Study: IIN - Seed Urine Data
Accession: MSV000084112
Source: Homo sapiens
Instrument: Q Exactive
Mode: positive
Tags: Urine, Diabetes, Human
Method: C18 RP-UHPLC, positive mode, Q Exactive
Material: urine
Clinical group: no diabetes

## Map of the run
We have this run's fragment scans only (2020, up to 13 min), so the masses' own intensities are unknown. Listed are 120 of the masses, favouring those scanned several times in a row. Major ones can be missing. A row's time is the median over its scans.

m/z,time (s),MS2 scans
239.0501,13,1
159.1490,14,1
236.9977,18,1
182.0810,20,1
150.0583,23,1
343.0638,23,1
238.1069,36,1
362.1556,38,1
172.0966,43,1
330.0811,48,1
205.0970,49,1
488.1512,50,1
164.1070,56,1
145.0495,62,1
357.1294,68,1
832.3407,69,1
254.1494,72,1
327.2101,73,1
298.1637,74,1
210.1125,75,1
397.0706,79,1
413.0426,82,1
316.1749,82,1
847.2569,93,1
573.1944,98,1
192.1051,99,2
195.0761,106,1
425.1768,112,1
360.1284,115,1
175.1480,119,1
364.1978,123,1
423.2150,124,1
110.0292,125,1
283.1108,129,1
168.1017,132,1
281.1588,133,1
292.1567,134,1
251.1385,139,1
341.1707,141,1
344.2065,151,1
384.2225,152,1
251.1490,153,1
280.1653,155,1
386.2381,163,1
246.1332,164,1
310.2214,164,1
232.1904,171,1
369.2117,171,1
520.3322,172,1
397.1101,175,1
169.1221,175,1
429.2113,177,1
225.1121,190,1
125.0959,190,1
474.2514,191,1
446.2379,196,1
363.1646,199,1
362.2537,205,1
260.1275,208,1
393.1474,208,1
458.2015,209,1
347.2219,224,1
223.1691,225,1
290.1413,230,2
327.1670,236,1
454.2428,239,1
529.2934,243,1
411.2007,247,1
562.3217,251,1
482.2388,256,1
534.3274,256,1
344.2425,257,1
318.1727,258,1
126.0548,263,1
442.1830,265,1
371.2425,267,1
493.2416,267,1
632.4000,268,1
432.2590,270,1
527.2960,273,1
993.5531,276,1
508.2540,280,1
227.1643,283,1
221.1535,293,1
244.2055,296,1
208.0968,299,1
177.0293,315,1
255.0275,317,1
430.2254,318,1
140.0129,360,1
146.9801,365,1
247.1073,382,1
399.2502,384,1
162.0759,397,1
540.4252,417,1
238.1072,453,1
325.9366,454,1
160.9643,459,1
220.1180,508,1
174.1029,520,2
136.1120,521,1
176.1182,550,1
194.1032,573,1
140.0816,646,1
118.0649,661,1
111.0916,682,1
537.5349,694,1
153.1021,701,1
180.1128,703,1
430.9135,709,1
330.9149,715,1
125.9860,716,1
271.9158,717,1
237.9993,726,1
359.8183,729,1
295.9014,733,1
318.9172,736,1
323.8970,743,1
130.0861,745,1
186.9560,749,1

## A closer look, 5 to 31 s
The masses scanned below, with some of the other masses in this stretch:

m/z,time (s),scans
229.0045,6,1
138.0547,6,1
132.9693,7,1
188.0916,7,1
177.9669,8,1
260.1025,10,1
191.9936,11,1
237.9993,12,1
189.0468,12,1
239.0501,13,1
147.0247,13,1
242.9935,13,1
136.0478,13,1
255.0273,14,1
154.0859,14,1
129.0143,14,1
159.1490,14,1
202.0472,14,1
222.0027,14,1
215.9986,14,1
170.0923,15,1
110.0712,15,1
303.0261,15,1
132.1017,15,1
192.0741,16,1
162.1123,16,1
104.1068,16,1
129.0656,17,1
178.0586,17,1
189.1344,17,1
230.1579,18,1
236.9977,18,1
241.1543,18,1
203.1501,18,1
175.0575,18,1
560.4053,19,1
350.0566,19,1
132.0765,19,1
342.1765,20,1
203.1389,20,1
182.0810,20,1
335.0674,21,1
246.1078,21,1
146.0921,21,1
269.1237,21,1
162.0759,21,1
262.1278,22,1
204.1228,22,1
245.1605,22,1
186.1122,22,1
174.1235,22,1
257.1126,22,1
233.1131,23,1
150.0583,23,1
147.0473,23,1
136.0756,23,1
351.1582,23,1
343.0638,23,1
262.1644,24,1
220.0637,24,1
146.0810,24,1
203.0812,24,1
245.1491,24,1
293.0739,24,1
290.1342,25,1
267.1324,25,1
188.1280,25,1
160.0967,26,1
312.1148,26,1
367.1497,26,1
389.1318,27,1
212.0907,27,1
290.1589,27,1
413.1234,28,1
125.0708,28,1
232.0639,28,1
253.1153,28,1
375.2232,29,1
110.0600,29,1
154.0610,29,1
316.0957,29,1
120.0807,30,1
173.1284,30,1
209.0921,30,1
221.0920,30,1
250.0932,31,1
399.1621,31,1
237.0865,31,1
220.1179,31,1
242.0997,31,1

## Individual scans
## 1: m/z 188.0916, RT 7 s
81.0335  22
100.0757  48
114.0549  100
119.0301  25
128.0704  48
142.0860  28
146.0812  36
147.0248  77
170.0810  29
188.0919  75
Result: Ion C8H14NO4+, likely [M+H]+ of C8H13NO4; structure open.
Peak assignments:
188.0919 C8H14NO4+ (precursor)
170.0810 C8H12NO3+
146.0812 C6H12NO3+
142.0860 C7H12NO2+
128.0704 C6H10NO2+
114.0549 C5H8NO2+
100.0757 C5H10NO+
81.0335 C5H5O+

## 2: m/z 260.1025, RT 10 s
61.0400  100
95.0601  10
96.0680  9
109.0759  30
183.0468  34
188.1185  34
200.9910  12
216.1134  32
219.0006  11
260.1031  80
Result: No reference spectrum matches. No confident formula. Mass differences fit CO2 to 216.1134. Low-mass fragments fit 109.0759 C6H9N2+, 95.0601 C5H7N2+.

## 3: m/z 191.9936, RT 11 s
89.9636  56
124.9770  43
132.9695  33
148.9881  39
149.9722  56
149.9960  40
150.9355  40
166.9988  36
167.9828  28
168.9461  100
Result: Likely inorganic or metal-containing ion.

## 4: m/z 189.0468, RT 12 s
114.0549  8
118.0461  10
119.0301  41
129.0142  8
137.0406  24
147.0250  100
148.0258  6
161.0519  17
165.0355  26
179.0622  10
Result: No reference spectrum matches. No confident formula. Mass differences fit CO to 161.0519. Low-mass fragments fit 114.0549 C5H8NO2+.

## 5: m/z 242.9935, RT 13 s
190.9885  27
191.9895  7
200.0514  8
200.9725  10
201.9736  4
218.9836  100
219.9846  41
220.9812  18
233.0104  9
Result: Likely inorganic or metal-containing ion. This scan alone may not settle the call.

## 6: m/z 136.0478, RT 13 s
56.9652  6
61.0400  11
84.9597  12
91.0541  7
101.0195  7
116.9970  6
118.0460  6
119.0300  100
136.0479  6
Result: Tentative composition C4H7N3NaO+. Possibly formed in the source. Much of the strong signal is not assigned to this ion.

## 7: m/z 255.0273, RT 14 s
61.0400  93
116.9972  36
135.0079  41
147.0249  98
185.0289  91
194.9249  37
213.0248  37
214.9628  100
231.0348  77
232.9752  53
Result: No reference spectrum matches. No confident formula.

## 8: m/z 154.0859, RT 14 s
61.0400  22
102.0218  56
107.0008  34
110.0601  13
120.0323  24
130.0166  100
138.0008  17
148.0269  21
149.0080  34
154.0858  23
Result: Ion formula C8H12NO2+; adduct and structure open. This scan alone may not settle the call.

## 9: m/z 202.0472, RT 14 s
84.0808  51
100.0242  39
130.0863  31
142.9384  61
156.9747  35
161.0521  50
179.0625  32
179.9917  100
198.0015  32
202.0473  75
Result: Ion formula C9H9NNaO3+; adduct and structure open. Another ion of the same compound would help confirm this. Much of the strong signal is not assigned to this ion.

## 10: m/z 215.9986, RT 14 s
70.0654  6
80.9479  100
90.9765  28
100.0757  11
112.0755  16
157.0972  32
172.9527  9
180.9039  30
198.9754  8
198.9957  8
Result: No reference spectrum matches. No confident formula.

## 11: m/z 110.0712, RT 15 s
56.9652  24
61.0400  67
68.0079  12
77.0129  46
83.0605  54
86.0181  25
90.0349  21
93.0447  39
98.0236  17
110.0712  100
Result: Ion C5H8N3+, likely [M+H]+ of C5H7N3; structure open.

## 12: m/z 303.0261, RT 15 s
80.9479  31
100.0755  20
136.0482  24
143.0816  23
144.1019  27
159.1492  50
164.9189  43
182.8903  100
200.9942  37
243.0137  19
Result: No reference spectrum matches. No confident formula. Low-mass fragments fit 100.0755 C5H10NO+.

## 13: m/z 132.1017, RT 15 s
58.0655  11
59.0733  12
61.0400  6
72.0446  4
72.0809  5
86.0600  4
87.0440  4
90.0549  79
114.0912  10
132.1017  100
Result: Ion C6H14NO2+, likely [M+H]+ of C6H13NO2; structure open.
Peak assignments:
132.1017 C6H14NO2+ (precursor)
114.0912 C6H12NO+
90.0549 C3H8NO2+
87.0440 C4H7O2+
86.0600 C4H8NO+
72.0809 C4H10N+
72.0446 C3H6NO+
58.0655 C3H8N+

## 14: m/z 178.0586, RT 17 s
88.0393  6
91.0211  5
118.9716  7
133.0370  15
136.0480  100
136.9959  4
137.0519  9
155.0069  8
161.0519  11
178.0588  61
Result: [M+Na]+ of C6H9N3O2, probably histidine, NC(Cc1c[nH]cn1)C(=O)O. Likely class: Carboxylic acids and derivatives.
Peak assignments:
178.0588 C6H9N3NaO2+ (precursor)
136.0480 C4H7N3NaO+
133.0370 C5H6N2NaO+
88.0393 C3H6NO2+
Chance of each structure for C6H9N3O2 [M+Na]+:
histidine, NC(Cc1c[nH]cn1)C(=O)O 0.78
NC(Cc1cn2n1C2)C(=O)O 0.03
none of these 0.19

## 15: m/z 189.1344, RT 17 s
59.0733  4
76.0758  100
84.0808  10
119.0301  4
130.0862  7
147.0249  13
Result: Tentative composition C7H17N4O2+.
Peak assignments:
130.0862 C6H12NO2+
84.0808 C5H10N+
76.0758 C3H10NO+

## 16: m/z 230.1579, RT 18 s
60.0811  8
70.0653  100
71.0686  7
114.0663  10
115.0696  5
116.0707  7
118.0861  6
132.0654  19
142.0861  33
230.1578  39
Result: Ion formula C11H21N2O3+; adduct and structure open. What was isolated is the M+1 isotope of that ion.

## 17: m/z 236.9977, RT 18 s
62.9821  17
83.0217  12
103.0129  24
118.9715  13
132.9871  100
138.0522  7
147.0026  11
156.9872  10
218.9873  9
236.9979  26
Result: Likely inorganic or metal-containing ion. This scan alone may not settle the call.

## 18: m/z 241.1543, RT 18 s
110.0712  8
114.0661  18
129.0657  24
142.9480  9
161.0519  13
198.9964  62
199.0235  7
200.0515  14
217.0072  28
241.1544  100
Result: Tentative composition C12H21N2O3+. The call may need more than this one scan.

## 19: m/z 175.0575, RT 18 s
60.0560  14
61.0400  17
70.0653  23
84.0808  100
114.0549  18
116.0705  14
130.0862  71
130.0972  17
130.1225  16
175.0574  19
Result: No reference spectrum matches. No confident formula. Low-mass fragments fit 70.0653 C4H8N+. Often a marker: 70.0653 (proline immonium); isomers are possible.

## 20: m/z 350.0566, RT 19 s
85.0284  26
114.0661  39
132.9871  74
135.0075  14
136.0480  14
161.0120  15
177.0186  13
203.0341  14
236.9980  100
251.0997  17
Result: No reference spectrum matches. Candidate ion formulas, none certain: C12H17ClN3O5S+ 0.15. Low-mass fragments fit 114.0661 C4H8N3O+, 85.0284 C4H5O2+.

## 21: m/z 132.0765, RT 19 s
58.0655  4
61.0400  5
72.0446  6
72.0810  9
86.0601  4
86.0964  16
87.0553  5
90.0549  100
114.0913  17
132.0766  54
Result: [M+H]+ of C4H9N3O2, probably Creatine, CN(CC(=O)O)C(=N)N.
Peak assignments:
132.0766 C4H10N3O2+ (precursor)
90.0549 C3H8NO2+
87.0553 C3H7N2O+
72.0446 C3H6NO+
58.0655 C3H8N+
Chance of each structure for C4H9N3O2 [M+H]+:
Creatine, CN(CC(=O)O)C(=N)N 0.81
none of these 0.19

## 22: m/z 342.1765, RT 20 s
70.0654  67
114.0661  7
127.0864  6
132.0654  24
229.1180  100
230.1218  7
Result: Tentative composition C14H24N5O5+.
Peak assignments:
229.1180 C10H17N2O4+
132.0654 C5H10NO3+
127.0864 C6H11N2O+
114.0661 C4H8N3O+
70.0654 C4H8N+

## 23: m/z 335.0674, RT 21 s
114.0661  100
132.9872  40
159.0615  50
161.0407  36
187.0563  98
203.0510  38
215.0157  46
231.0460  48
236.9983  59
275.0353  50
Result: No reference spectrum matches. No confident formula. Low-mass fragments fit 114.0661 C4H8N3O+.

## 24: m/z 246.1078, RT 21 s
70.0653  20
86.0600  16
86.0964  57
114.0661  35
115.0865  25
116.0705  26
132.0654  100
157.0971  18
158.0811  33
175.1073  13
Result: Tentative composition C9H16N3O5+. Likely class: Carboxylic acids and derivatives.
Peak assignments:
175.1073 C7H15N2O3+
158.0811 C7H12NO3+
157.0971 C7H13N2O2+
132.0654 C5H10NO3+
116.0705 C5H10NO2+
115.0865 C5H11N2O+
114.0661 C4H8N3O+
86.0964 C5H12N+
86.0600 C4H8NO+
70.0653 C4H8N+
Chance of each structure for C9H15N3O5 [M+H]+:
Asparaginyl-Hydroxyproline, NC(=O)CC(N)C(=O)N1CC(O)CC1C(=O)O 0.29
5'-Amino-5'deoxy-5,6-dihydrouridine, NCC1OC(N2CCC(O)=NC2=O)C(O)C1O 0.04
none of these 0.67

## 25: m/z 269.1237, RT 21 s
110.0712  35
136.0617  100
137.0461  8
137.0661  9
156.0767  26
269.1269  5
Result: Tentative composition C11H17N4O4+.

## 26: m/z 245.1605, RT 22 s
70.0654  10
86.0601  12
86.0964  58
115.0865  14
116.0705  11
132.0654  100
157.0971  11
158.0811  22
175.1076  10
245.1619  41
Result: Tentative composition C10H21N4O3+. Another ion of the same compound would help confirm this.
Peak assignments:
245.1619 C10H21N4O3+ (precursor)
175.1076 C7H15N2O3+
158.0811 C7H12NO3+
157.0971 C7H13N2O2+
132.0654 C5H10NO3+
116.0705 C5H10NO2+
115.0865 C5H11N2O+
86.0964 C5H12N+
86.0601 C4H8NO+
70.0654 C4H8N+

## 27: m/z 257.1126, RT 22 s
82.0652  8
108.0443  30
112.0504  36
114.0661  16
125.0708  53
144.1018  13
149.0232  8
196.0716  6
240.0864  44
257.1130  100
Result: Ion C11H17N2O5+, likely [M+H]+ of C11H16N2O5; structure open.
Peak assignments:
257.1130 C11H17N2O5+ (precursor)
240.0864 C11H14NO5+
149.0232 C8H5O3+
144.1018 C7H14NO2+
125.0708 C6H9N2O+
108.0443 C6H6NO+
82.0652 C5H8N+
Chance of each structure for C11H16N2O5 [M+H]+:
1-(beta-Ribofuranosyl)-1,4-dihydronicotinamide, NC(=O)C1=CN(C2OC(CO)C(O)C2O)C=CC1 0.45
none of these 0.55

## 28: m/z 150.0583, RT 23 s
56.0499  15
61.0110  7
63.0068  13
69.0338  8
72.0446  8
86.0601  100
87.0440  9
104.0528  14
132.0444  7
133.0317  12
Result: Tentatively Methionine, CSCCC(N)C(=O)O (C5H11NO2S, [M+H]+).
Peak assignments:
133.0317 C5H9O2S+
104.0528 C4H10NS+
87.0440 C4H7O2+
86.0601 C4H8NO+
72.0446 C3H6NO+
69.0338 C4H5O+
61.0110 C2H5S+
56.0499 C3H6N+
Chance of each structure for C5H11NO2S [M+H]+:
Methionine, CSCCC(N)C(=O)O 0.53
none of these 0.47

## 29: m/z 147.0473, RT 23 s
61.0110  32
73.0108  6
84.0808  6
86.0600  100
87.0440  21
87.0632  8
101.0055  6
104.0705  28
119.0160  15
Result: Ion formula C6H11O2S+; adduct and structure open. Another ion of the same compound would help confirm this. Much of the strong signal is not assigned to this ion.

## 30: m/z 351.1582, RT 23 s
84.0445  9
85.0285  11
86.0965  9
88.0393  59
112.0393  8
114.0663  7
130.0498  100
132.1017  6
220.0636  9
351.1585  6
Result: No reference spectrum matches. No confident formula. Low-mass fragments fit 132.1017 C6H14NO2+, 130.0498 C5H8NO3+, 114.0663 C4H8N3O+, 112.0393 C5H6NO2+, 88.0393 C3H6NO2+, 86.0965 C5H12N+, 85.0285 C4H5O2+, 84.0445 C4H6NO+.

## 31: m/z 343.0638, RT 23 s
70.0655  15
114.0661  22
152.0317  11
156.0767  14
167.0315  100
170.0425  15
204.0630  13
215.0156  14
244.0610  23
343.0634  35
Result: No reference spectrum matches. No confident formula. Mass differences fit C6H8O6 to 167.0315. Low-mass fragments fit 156.0767 C6H10N3O2+, 114.0661 C4H8N3O+, 70.0655 C4H8N+. Often a marker: 70.0655 (proline immonium); isomers are possible.

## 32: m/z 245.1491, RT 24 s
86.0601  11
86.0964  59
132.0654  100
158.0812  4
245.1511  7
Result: Likely CC(C)CC(N)C(=O)N1CC(O)CC1C(=O)O or a close isomer (C11H20N2O4, [M+H]+). Likely class: Carboxylic acids and derivatives.
Peak assignments:
245.1511 C11H21N2O4+ (precursor)
158.0812 C7H12NO3+
132.0654 C5H10NO3+
86.0964 C5H12N+
86.0601 C4H8NO+

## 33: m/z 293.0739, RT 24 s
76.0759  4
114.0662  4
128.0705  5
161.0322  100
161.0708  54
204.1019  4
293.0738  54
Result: Tentative composition C11H14N2NaO6+.
Peak assignments:
293.0738 C11H14N2NaO6+ (precursor)
161.0708 C9H9N2O+
161.0322 C6H6N2NaO2+
128.0705 C6H10NO2+
76.0759 C3H10NO+

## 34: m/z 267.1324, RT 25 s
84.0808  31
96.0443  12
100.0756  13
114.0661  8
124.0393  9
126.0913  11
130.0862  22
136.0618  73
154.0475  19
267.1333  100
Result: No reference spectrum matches. No confident formula. Low-mass fragments fit 136.0618 C5H6N5+, 130.0862 C6H12NO2+, 126.0913 C7H12NO+, 124.0393 C6H6NO2+, 114.0661 C4H8N3O+, 100.0756 C5H10NO+, 96.0443 C5H6NO+, 84.0808 C5H10N+. Often a marker: 136.0618 (protonated adenine), 84.0808 (lysine or pipecolate immonium); isomers are possible.

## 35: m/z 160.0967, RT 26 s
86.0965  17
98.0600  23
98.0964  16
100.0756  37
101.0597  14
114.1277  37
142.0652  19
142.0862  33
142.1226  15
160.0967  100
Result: Ion C7H14NO3+, likely [M+H]+ of C7H13NO3; structure open.
Peak assignments:
160.0967 C7H14NO3+ (precursor)
142.0862 C7H12NO2+
101.0597 C5H9O2+
100.0756 C5H10NO+
98.0964 C6H12N+
98.0600 C5H8NO+
86.0965 C5H12N+

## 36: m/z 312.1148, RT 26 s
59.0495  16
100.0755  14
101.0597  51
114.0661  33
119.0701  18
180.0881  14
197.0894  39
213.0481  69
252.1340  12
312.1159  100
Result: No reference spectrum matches. No confident formula. Low-mass fragments fit 119.0701 C5H11O3+, 114.0661 C4H8N3O+, 101.0597 C5H9O2+, 100.0755 C5H10NO+, 59.0495 C3H7O+.

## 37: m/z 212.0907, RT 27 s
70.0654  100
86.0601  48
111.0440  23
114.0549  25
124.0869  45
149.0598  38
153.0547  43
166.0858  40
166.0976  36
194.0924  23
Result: Tentative composition C10H14NO4+.
Peak assignments:
166.0858 C9H12NO2+
153.0547 C8H9O3+
149.0598 C9H9O2+
114.0549 C5H8NO2+
111.0440 C6H7O2+
86.0601 C4H8NO+
70.0654 C4H8N+

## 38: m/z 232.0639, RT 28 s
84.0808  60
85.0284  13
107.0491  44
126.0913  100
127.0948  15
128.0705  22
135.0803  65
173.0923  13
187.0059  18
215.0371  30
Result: Tentative composition C9H14NO4S+.
Peak assignments:
215.0371 C9H11O4S+
187.0059 C7H7O4S+
135.0803 C9H11O+
128.0705 C6H10NO2+
126.0913 C7H12NO+
107.0491 C7H7O+
85.0284 C4H5O2+
84.0808 C5H10N+

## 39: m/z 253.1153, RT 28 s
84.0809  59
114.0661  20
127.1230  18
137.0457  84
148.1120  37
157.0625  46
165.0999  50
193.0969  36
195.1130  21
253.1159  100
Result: Tentative composition C10H18N2NaO4+.
Peak assignments:
253.1159 C10H18N2NaO4+ (precursor)
195.1130 C10H15N2O2+
193.0969 C10H13N2O2+
165.0999 C7H14N2NaO+
127.1230 C7H15N2+
84.0809 C5H10N+

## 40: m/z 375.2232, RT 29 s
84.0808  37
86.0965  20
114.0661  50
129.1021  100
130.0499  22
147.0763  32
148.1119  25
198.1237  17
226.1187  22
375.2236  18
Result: [M+H]+ of C16H30N4O6; a weak lead is Asp-Lys-Ile, CCC(C)C(NC(=O)C(CCCCN)NC(=O)C(N)CC(=O)O)C(=O)O or something close to it.
Peak assignments:
375.2236 C16H31N4O6+ (precursor)
226.1187 C10H16N3O3+
198.1237 C9H16N3O2+
148.1119 C10H14N+
147.0763 C5H11N2O3+
130.0499 C5H8NO3+
129.1021 C6H13N2O+
114.0661 C4H8N3O+
86.0965 C5H12N+
84.0808 C5H10N+

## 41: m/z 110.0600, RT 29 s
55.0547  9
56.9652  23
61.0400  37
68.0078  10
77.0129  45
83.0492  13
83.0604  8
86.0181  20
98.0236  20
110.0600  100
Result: Tentative composition C6H8NO+. Much of the strong signal is not assigned to this ion.

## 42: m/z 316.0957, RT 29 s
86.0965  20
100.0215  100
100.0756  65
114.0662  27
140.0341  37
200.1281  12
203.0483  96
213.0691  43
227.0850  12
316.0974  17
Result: Tentative composition C12H18N3O5S+.
Peak assignments:
316.0974 C12H18N3O5S+ (precursor)
227.0850 C10H15N2O2S+
213.0691 C9H13N2O2S+
203.0483 C7H11N2O3S+
200.1281 C10H18NO3+
140.0341 C6H6NO3+
114.0662 C4H8N3O+
100.0756 C5H10NO+
100.0215 C4H6NS+
86.0965 C5H12N+

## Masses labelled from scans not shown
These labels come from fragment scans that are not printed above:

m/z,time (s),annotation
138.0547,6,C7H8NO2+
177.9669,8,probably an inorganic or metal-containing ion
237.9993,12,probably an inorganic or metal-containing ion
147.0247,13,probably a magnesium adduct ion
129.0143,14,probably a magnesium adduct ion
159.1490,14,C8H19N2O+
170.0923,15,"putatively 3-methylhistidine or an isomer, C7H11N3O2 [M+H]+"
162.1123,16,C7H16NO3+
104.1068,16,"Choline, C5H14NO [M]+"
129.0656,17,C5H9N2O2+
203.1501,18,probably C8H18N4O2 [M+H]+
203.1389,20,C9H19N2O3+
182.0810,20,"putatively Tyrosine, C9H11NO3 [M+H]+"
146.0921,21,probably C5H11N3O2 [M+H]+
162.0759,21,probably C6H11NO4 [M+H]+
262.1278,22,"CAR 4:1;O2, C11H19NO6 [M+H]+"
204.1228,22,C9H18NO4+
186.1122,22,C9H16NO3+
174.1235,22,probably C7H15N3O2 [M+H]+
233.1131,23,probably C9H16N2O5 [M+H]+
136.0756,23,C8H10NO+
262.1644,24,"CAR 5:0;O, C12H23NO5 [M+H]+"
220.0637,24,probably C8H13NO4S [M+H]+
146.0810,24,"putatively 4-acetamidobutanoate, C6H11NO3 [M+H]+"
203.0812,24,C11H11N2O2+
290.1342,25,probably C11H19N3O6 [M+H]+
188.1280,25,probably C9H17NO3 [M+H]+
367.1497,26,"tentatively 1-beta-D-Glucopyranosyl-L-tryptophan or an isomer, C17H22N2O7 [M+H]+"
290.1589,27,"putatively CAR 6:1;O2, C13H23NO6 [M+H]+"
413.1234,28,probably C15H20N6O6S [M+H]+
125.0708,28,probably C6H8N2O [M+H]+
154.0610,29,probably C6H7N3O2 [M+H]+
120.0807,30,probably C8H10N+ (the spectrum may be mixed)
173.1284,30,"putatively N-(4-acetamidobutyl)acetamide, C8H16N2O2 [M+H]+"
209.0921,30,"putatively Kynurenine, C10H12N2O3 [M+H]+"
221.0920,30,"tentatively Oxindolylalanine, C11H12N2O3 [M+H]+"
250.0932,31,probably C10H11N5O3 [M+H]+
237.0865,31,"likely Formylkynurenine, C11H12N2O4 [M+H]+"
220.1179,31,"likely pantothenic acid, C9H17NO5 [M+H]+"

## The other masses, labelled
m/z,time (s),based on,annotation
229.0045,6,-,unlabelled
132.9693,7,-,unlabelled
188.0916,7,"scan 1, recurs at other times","probably C8H13NO4 [M+H]+ (perhaps background, or a peak's tail)"
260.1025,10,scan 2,unlabelled
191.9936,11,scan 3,probably an inorganic or metal-containing ion
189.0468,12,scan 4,unlabelled
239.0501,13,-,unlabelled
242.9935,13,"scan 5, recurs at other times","probably an inorganic or metal-containing ion (perhaps background, or a peak's tail)"
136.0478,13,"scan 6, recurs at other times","tentatively C4H7N3NaO+ (the spectrum may be mixed) (perhaps background, or a peak's tail)"
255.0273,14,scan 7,unlabelled
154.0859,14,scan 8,probably C8H12NO2+
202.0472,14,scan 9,probably C9H9NNaO3+ (the spectrum may be mixed)
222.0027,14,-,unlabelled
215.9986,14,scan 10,unlabelled
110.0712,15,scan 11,probably C5H7N3 [M+H]+
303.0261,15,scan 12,unlabelled
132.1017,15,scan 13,probably C6H13NO2 [M+H]+
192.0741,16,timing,probably [M+Na]+ of the molecule that gives 170.0923 (putatively 3-methylhistidine or an isomer)
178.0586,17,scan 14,"likely histidine, C6H9N3O2 [M+Na]+"
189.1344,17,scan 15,tentatively C7H17N4O2+
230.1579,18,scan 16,perhaps an isotope peak of C11H21N2O3+
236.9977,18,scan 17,probably an inorganic or metal-containing ion
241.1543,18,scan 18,tentatively C12H21N2O3+
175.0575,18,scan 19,unlabelled
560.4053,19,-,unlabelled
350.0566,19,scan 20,unlabelled
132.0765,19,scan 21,"likely Creatine, C4H9N3O2 [M+H]+"
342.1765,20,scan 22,tentatively C14H24N5O5+
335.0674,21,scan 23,unlabelled
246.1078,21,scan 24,tentatively C9H16N3O5+
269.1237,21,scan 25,tentatively C11H17N4O4+
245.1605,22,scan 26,tentatively C10H21N4O3+
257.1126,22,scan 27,probably C11H16N2O5 [M+H]+
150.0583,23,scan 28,"tentatively Methionine, C5H11NO2S [M+H]+"
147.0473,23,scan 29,probably C6H11O2S+ (the spectrum may be mixed)
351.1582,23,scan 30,unlabelled
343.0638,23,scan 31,unlabelled
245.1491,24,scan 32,"likely CC(C)CC(N)C(=O)N1CC(O)CC1C(=O)O or an isomer, C11H20N2O4 [M+H]+"
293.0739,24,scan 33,tentatively C11H14N2NaO6+
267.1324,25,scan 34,unlabelled
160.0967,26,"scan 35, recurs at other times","probably C7H13NO3 [M+H]+ (perhaps background, or a peak's tail)"
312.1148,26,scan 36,unlabelled
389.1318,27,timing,probably [M+Na]+ of the molecule that gives 367.1497 (tentatively 1-beta-D-Glucopyranosyl-L-tryptophan or an isomer)
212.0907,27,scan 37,tentatively C10H14NO4+
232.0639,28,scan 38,tentatively C9H14NO4S+
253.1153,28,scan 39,tentatively C10H18N2NaO4+
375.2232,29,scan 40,"tentatively Asp-Lys-Ile or an isomer, C16H30N4O6 [M+H]+"
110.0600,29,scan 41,tentatively C6H8NO+ (the spectrum may be mixed)
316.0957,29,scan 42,tentatively C12H18N3O5S+
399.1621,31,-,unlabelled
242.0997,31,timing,probably [M+Na]+ of the molecule that gives 220.1179 (likely pantothenic acid)

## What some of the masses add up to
- At 15 s, 2 masses probably come from one molecule, putatively 3-methylhistidine or an isomer (C7H11N3O2): 170.0923 [M+H]+ and 192.0741 [M+Na]+.
- At 26 s, 2 masses probably come from one molecule, tentatively 1-beta-D-Glucopyranosyl-L-tryptophan or an isomer (C17H22N2O7): 367.1497 [M+H]+ and 389.1318 [M+Na]+.
- At 31 s, 2 masses probably come from one molecule, likely pantothenic acid (C9H17NO5): 220.1179 [M+H]+ and 242.0997 [M+Na]+.